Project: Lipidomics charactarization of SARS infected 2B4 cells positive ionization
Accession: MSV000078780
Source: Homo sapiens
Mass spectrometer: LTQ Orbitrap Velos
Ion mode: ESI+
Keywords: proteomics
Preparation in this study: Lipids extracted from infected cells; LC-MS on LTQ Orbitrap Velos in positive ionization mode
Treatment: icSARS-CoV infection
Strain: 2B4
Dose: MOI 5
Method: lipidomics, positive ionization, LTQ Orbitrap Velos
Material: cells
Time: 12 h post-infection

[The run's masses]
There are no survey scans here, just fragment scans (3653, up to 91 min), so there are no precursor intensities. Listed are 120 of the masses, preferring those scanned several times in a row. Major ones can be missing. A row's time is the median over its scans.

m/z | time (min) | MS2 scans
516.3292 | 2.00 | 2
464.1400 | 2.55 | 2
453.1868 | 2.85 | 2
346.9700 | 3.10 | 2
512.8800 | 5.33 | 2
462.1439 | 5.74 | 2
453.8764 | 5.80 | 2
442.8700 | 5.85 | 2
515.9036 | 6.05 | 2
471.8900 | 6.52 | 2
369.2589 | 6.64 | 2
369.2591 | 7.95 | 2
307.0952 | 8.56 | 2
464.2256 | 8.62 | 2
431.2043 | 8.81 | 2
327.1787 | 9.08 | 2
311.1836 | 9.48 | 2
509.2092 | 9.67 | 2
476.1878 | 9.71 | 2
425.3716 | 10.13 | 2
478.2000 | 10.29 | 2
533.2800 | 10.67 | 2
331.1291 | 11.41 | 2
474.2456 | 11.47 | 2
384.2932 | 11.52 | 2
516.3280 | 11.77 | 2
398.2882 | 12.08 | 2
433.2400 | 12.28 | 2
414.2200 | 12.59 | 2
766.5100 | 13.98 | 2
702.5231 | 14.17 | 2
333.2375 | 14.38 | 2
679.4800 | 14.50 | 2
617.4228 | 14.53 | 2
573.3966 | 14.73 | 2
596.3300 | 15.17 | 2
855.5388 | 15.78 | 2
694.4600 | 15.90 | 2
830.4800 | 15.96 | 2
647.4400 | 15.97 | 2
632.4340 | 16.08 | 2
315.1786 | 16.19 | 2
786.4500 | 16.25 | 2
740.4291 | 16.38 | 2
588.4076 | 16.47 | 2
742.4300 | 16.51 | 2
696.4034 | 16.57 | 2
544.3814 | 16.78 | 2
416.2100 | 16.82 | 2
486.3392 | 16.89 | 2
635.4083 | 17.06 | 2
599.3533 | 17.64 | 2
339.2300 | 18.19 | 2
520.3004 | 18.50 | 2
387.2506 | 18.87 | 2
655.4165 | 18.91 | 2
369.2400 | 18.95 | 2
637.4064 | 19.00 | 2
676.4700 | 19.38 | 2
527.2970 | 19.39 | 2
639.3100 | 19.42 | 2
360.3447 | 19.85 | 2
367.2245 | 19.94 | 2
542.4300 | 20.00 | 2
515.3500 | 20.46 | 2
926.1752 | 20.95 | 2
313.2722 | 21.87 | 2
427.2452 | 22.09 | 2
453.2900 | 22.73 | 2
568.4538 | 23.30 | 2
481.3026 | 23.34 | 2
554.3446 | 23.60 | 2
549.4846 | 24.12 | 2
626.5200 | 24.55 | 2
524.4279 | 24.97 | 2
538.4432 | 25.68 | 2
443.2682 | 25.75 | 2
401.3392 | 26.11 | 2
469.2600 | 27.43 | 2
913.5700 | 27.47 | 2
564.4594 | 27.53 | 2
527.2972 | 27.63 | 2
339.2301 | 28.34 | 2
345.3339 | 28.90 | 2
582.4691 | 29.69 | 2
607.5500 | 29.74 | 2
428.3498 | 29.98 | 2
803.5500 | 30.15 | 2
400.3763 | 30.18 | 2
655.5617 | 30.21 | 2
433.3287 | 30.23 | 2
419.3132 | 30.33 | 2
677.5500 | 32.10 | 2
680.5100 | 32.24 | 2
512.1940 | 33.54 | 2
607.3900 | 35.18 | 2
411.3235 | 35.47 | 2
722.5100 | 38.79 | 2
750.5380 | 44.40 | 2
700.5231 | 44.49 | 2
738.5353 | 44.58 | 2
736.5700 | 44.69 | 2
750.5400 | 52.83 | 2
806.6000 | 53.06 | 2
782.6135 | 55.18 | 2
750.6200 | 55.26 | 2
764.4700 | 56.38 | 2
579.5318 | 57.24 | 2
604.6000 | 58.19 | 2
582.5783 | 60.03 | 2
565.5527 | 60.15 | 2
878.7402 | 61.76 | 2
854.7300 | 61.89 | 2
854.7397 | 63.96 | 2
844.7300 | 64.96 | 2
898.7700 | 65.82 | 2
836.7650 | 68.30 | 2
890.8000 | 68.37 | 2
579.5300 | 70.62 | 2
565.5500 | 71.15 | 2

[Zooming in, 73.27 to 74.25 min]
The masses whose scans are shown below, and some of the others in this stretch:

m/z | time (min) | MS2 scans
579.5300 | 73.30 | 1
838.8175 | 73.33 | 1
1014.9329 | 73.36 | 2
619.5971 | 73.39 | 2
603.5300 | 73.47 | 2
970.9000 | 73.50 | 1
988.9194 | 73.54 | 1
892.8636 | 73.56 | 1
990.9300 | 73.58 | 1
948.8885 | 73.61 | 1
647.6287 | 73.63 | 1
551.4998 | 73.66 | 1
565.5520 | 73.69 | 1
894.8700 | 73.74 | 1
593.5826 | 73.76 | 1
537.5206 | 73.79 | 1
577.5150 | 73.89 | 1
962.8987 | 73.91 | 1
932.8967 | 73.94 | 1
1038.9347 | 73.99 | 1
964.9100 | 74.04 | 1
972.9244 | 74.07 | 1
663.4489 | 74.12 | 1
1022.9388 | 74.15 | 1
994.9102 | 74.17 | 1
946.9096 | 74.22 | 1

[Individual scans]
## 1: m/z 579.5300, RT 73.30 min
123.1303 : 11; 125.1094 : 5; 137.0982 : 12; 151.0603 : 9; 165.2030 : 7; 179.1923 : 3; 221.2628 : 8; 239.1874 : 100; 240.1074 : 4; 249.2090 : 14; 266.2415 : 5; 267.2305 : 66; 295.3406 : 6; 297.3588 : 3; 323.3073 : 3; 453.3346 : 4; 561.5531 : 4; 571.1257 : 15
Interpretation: Ion formula C37H71O4+; adduct and structure open. A better scan would help confirm this.

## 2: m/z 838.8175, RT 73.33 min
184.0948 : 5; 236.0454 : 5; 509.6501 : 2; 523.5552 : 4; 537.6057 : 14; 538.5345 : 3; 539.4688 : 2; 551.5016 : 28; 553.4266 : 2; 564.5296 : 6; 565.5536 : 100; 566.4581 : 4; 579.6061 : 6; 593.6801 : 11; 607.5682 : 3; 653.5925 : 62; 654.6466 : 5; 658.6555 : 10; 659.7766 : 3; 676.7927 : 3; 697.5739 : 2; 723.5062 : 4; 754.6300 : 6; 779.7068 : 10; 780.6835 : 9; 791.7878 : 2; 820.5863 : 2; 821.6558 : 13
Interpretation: Ion formula probably C53H108NO5+.

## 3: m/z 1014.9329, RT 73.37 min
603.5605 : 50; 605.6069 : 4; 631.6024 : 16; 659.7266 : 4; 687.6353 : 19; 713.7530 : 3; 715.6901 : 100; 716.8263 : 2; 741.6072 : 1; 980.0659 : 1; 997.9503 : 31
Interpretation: Ion formula probably C65H124NO6+.
Assigned peaks:
  715.6901 C48H91O3+

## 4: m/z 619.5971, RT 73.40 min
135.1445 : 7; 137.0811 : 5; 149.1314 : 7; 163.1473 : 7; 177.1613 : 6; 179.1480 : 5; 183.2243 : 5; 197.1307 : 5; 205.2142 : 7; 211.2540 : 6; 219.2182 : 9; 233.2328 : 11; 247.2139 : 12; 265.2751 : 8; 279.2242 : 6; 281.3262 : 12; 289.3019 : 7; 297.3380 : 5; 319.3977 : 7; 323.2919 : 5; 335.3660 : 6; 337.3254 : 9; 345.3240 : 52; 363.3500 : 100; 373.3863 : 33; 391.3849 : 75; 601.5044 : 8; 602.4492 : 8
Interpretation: Fragments with one fitting formula: 163.1473 C12H19+, 149.1314 C11H17+. No confident formula. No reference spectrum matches.

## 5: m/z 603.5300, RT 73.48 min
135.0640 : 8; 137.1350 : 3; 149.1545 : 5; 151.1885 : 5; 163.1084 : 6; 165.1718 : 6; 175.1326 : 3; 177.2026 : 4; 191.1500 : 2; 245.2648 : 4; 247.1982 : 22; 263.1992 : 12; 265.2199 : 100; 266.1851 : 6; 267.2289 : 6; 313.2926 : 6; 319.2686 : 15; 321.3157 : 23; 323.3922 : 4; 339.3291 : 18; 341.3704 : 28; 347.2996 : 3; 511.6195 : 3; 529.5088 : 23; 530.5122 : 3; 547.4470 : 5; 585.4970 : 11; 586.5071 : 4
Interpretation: Ion formula C39H71O4+; adduct and structure open. A better scan would help confirm this.

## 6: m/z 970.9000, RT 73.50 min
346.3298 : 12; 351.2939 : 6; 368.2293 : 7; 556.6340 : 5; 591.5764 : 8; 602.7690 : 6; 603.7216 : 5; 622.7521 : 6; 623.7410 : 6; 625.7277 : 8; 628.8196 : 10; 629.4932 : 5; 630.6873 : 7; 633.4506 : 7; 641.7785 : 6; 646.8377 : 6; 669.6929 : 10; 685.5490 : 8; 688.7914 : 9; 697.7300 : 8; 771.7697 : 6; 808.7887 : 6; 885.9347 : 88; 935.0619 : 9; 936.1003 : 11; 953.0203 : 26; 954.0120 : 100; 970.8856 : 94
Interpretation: Ion formula probably C63H118NO5+. The selected precursor is its M+2 isotope peak.

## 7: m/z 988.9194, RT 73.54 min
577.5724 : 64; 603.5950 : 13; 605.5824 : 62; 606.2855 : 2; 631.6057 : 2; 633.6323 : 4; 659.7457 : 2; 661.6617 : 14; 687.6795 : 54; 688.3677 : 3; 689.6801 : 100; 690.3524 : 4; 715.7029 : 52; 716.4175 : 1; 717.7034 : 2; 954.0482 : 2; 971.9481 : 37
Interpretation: Ion formula probably C63H122NO6+.

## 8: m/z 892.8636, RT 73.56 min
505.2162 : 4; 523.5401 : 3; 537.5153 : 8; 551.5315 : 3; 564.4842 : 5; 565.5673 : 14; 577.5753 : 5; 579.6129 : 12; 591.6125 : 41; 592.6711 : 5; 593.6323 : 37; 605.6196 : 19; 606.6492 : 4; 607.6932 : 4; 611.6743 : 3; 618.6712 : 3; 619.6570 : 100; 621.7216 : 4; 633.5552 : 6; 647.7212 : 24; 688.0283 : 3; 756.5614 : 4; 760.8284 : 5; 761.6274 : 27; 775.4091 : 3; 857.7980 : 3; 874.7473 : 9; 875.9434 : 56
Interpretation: Ion formula probably C57H114NO5+.

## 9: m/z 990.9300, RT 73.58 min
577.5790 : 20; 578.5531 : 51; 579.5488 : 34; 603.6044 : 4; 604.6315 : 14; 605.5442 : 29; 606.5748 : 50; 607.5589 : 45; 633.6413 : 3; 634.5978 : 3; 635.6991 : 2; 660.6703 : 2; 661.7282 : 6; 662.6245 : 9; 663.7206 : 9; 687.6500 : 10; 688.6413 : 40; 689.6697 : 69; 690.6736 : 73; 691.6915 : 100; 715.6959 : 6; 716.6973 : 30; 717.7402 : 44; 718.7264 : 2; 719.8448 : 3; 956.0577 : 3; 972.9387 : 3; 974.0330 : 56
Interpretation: Ion formula probably C63H122NO6+. The selected precursor is its M+2 isotope peak.

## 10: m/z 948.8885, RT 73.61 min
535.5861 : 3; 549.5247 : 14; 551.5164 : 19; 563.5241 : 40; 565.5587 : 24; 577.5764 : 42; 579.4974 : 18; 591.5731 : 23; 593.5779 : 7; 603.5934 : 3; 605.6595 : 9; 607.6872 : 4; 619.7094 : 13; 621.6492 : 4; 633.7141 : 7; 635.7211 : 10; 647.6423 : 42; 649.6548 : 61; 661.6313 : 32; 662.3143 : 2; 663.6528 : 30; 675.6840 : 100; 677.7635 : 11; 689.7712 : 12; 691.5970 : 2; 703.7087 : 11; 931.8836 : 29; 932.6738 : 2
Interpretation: Ion formula C60H118NO6+; adduct and structure open.

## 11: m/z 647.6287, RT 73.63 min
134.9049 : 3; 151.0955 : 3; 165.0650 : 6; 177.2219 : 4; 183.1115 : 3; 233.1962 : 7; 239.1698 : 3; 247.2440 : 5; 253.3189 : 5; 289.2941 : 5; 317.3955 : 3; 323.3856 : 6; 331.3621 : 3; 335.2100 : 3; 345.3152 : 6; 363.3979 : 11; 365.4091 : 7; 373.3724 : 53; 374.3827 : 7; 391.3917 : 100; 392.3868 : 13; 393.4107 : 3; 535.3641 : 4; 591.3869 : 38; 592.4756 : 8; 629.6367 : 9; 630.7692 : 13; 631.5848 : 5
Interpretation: Ion formula probably C43H83O3+.

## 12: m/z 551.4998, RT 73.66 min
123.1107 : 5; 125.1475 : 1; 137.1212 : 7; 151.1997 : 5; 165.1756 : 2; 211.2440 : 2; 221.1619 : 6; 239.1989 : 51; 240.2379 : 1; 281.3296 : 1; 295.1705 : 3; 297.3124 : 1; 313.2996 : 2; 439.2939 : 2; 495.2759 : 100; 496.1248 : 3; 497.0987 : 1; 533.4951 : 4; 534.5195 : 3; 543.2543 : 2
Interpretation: Ion formula C35H67O4+; adduct and structure open. A better scan would help confirm this.

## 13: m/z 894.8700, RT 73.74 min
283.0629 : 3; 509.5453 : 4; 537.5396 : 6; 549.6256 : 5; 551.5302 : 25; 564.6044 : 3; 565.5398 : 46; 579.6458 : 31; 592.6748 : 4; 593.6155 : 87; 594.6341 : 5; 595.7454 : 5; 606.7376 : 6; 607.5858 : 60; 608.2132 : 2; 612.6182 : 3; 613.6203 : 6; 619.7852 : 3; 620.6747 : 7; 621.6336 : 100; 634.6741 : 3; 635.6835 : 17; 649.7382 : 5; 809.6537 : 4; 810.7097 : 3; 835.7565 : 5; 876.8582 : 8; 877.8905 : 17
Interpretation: Ion formula probably C57H114NO5+. The selected precursor is its M+2 isotope peak.

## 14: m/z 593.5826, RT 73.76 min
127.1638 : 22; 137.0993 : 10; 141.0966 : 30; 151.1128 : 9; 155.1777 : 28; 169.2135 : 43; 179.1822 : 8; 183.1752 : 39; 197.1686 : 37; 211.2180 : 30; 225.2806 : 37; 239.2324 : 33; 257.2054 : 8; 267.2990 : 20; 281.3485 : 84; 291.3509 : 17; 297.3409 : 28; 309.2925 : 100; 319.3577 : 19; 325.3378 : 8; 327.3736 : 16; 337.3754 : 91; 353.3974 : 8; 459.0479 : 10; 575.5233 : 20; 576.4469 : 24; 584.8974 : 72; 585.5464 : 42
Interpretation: Ion formula probably C39H77O3+. A better scan would help confirm this. Some main peaks are unassigned, so the spectrum may be mixed.

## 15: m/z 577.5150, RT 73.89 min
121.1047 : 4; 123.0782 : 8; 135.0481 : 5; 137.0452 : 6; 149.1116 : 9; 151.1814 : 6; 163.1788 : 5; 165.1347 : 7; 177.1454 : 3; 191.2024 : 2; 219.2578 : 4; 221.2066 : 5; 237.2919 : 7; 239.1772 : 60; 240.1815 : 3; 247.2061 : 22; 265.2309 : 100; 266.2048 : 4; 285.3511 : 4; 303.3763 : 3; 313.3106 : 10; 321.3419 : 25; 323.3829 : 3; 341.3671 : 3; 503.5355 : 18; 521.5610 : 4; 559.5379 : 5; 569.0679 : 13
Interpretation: Ion formula probably C37H69O4+. A better scan would help confirm this.

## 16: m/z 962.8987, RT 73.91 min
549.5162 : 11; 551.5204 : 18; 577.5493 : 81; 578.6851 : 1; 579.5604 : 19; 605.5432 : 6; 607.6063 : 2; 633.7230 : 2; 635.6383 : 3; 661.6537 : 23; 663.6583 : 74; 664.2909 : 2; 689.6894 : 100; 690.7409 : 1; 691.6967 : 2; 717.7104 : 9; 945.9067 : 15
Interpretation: Ion formula probably C61H120NO6+.

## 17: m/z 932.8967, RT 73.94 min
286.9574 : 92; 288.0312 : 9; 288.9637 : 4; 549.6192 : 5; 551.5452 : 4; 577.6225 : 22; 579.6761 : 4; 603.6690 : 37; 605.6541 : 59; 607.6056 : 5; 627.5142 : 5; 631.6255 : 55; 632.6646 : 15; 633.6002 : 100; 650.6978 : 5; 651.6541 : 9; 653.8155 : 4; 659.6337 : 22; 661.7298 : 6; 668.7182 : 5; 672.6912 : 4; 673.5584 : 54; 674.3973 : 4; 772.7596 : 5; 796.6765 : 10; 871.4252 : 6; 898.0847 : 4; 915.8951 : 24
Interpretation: C60H118NO5+; most likely C60H117NO5 as [M+H]+. No structure assigned. A better scan would help confirm this.
Ranked candidates for C60H117NO5 [M+H]+:
  CCCCCCCCC=CCCCCCCCC(=O)OCCCCCCCCCCCCCCCCCCCCCCCCCCCC(=O)NC(CO)C(O)CCCCCCCCCCC 0.06
  CCCCCCCCC=CCCCCCCCC(=O)OCCCCCCCCCCCCCCCCCCCCCCC(=O)NC(CO)C(O)CCCCCCCCCCCCCCCC 0.04
  CCCCCCCCC=CCCCCCCCC(=O)OCCCCCCCCCCCCCCCCCCCCCCCCCC(=O)NC(CO)C(O)CCCCCCCCCCCCC 0.04
  CCCCCCCCC=CCCCCCCCC(=O)OCCCCCCCCCCCCC(=O)NC(CO)C(O)CCCCCCCCCCCCCCCCCCCCCCCCCC 0.04
  CCCCCCCCC=CCCCCCCCC(=O)OCCCCCCCCCCCCCC(=O)NC(CO)C(O)CCCCCCCCCCCCCCCCCCCCCCCCC 0.03
  other 0.79
Assigned peaks:
  605.6541 C42H85O+
  632.6646 C43H86NO+

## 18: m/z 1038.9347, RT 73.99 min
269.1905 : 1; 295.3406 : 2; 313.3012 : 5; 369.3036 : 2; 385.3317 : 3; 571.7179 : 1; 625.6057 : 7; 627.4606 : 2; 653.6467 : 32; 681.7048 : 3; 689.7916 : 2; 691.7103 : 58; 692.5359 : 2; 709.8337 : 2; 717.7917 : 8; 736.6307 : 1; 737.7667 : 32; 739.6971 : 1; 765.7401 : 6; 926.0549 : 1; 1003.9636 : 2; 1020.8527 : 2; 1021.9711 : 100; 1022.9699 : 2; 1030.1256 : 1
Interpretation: Ion formula probably C67H124NO6+.

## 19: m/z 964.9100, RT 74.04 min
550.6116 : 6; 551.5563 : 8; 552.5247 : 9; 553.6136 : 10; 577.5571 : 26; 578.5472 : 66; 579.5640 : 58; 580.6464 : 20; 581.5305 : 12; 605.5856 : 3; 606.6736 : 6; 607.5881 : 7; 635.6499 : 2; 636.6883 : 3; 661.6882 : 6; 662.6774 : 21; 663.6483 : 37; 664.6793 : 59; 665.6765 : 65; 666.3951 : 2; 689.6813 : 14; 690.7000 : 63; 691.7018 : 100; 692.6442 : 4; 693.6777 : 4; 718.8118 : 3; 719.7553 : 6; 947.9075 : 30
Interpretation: Ion formula probably C61H120NO6+. The selected precursor is its M+2 isotope peak.

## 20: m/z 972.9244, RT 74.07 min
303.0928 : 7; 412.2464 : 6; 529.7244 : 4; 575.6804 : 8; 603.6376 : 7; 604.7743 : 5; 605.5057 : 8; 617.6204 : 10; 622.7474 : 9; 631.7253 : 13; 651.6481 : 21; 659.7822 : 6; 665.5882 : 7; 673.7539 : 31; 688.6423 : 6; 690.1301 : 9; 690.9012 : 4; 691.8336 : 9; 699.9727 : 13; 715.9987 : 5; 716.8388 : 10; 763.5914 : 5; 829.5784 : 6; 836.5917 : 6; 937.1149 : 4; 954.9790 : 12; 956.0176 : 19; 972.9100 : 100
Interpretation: Ion formula probably C63H122NO5+.

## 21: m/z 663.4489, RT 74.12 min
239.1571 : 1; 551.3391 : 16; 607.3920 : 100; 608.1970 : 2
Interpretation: Ion formula C42H64O4P+; adduct and structure open. A better scan would help confirm this.

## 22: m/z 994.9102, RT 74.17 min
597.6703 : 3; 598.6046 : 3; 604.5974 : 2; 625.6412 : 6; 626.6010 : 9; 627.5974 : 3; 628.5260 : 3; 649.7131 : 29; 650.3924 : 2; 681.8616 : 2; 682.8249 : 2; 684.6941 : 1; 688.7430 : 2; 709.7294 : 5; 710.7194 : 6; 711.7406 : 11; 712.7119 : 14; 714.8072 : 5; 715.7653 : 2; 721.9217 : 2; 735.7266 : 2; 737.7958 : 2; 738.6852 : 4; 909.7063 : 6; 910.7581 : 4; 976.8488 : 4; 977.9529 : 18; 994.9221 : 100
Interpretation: Ion formula probably C63H121NNaO5+. Another ion of the same compound would help confirm this.

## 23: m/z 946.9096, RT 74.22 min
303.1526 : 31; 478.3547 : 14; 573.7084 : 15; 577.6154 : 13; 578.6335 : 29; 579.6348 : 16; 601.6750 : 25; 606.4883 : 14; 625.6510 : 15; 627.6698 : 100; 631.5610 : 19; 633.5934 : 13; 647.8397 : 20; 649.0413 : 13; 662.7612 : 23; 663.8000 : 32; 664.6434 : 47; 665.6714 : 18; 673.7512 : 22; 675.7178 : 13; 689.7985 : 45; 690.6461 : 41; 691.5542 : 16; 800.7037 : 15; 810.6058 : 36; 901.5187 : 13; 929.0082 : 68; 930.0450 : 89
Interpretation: Ion formula probably C61H120NO5+.

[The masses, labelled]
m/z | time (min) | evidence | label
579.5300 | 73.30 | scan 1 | probably C37H71O4+
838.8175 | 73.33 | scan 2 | tentatively C53H108NO5+
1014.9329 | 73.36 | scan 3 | tentatively C65H124NO6+
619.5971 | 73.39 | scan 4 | unknown
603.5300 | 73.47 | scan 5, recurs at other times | probably C39H71O4+ (perhaps background, or a peak's tail)
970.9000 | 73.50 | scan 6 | perhaps an isotope peak of C63H118NO5+
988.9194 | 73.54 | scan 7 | tentatively C63H122NO6+
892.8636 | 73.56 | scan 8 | tentatively C57H114NO5+
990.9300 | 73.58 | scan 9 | perhaps an isotope peak of C63H122NO6+
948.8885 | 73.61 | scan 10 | probably C60H118NO6+
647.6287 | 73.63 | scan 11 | tentatively C43H83O3+
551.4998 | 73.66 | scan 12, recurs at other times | probably C35H67O4+ (perhaps background, or a peak's tail)
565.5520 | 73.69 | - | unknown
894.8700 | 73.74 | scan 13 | perhaps an isotope peak of C57H114NO5+
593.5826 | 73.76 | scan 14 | tentatively C39H77O3+ (the spectrum may be mixed)
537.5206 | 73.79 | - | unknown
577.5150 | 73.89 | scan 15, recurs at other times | tentatively C37H69O4+ (perhaps background, or a peak's tail)
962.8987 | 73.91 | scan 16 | tentatively C61H120NO6+
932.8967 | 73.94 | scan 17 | probably C60H117NO5 [M+H]+
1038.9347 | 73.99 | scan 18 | tentatively C67H124NO6+
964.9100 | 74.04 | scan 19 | perhaps an isotope peak of C61H120NO6+
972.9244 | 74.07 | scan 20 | tentatively C63H122NO5+
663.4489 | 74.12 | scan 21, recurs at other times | probably C42H64O4P+ (perhaps background, or a peak's tail)
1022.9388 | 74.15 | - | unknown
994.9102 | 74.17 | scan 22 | tentatively C63H121NNaO5+
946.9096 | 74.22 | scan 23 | tentatively C61H120NO5+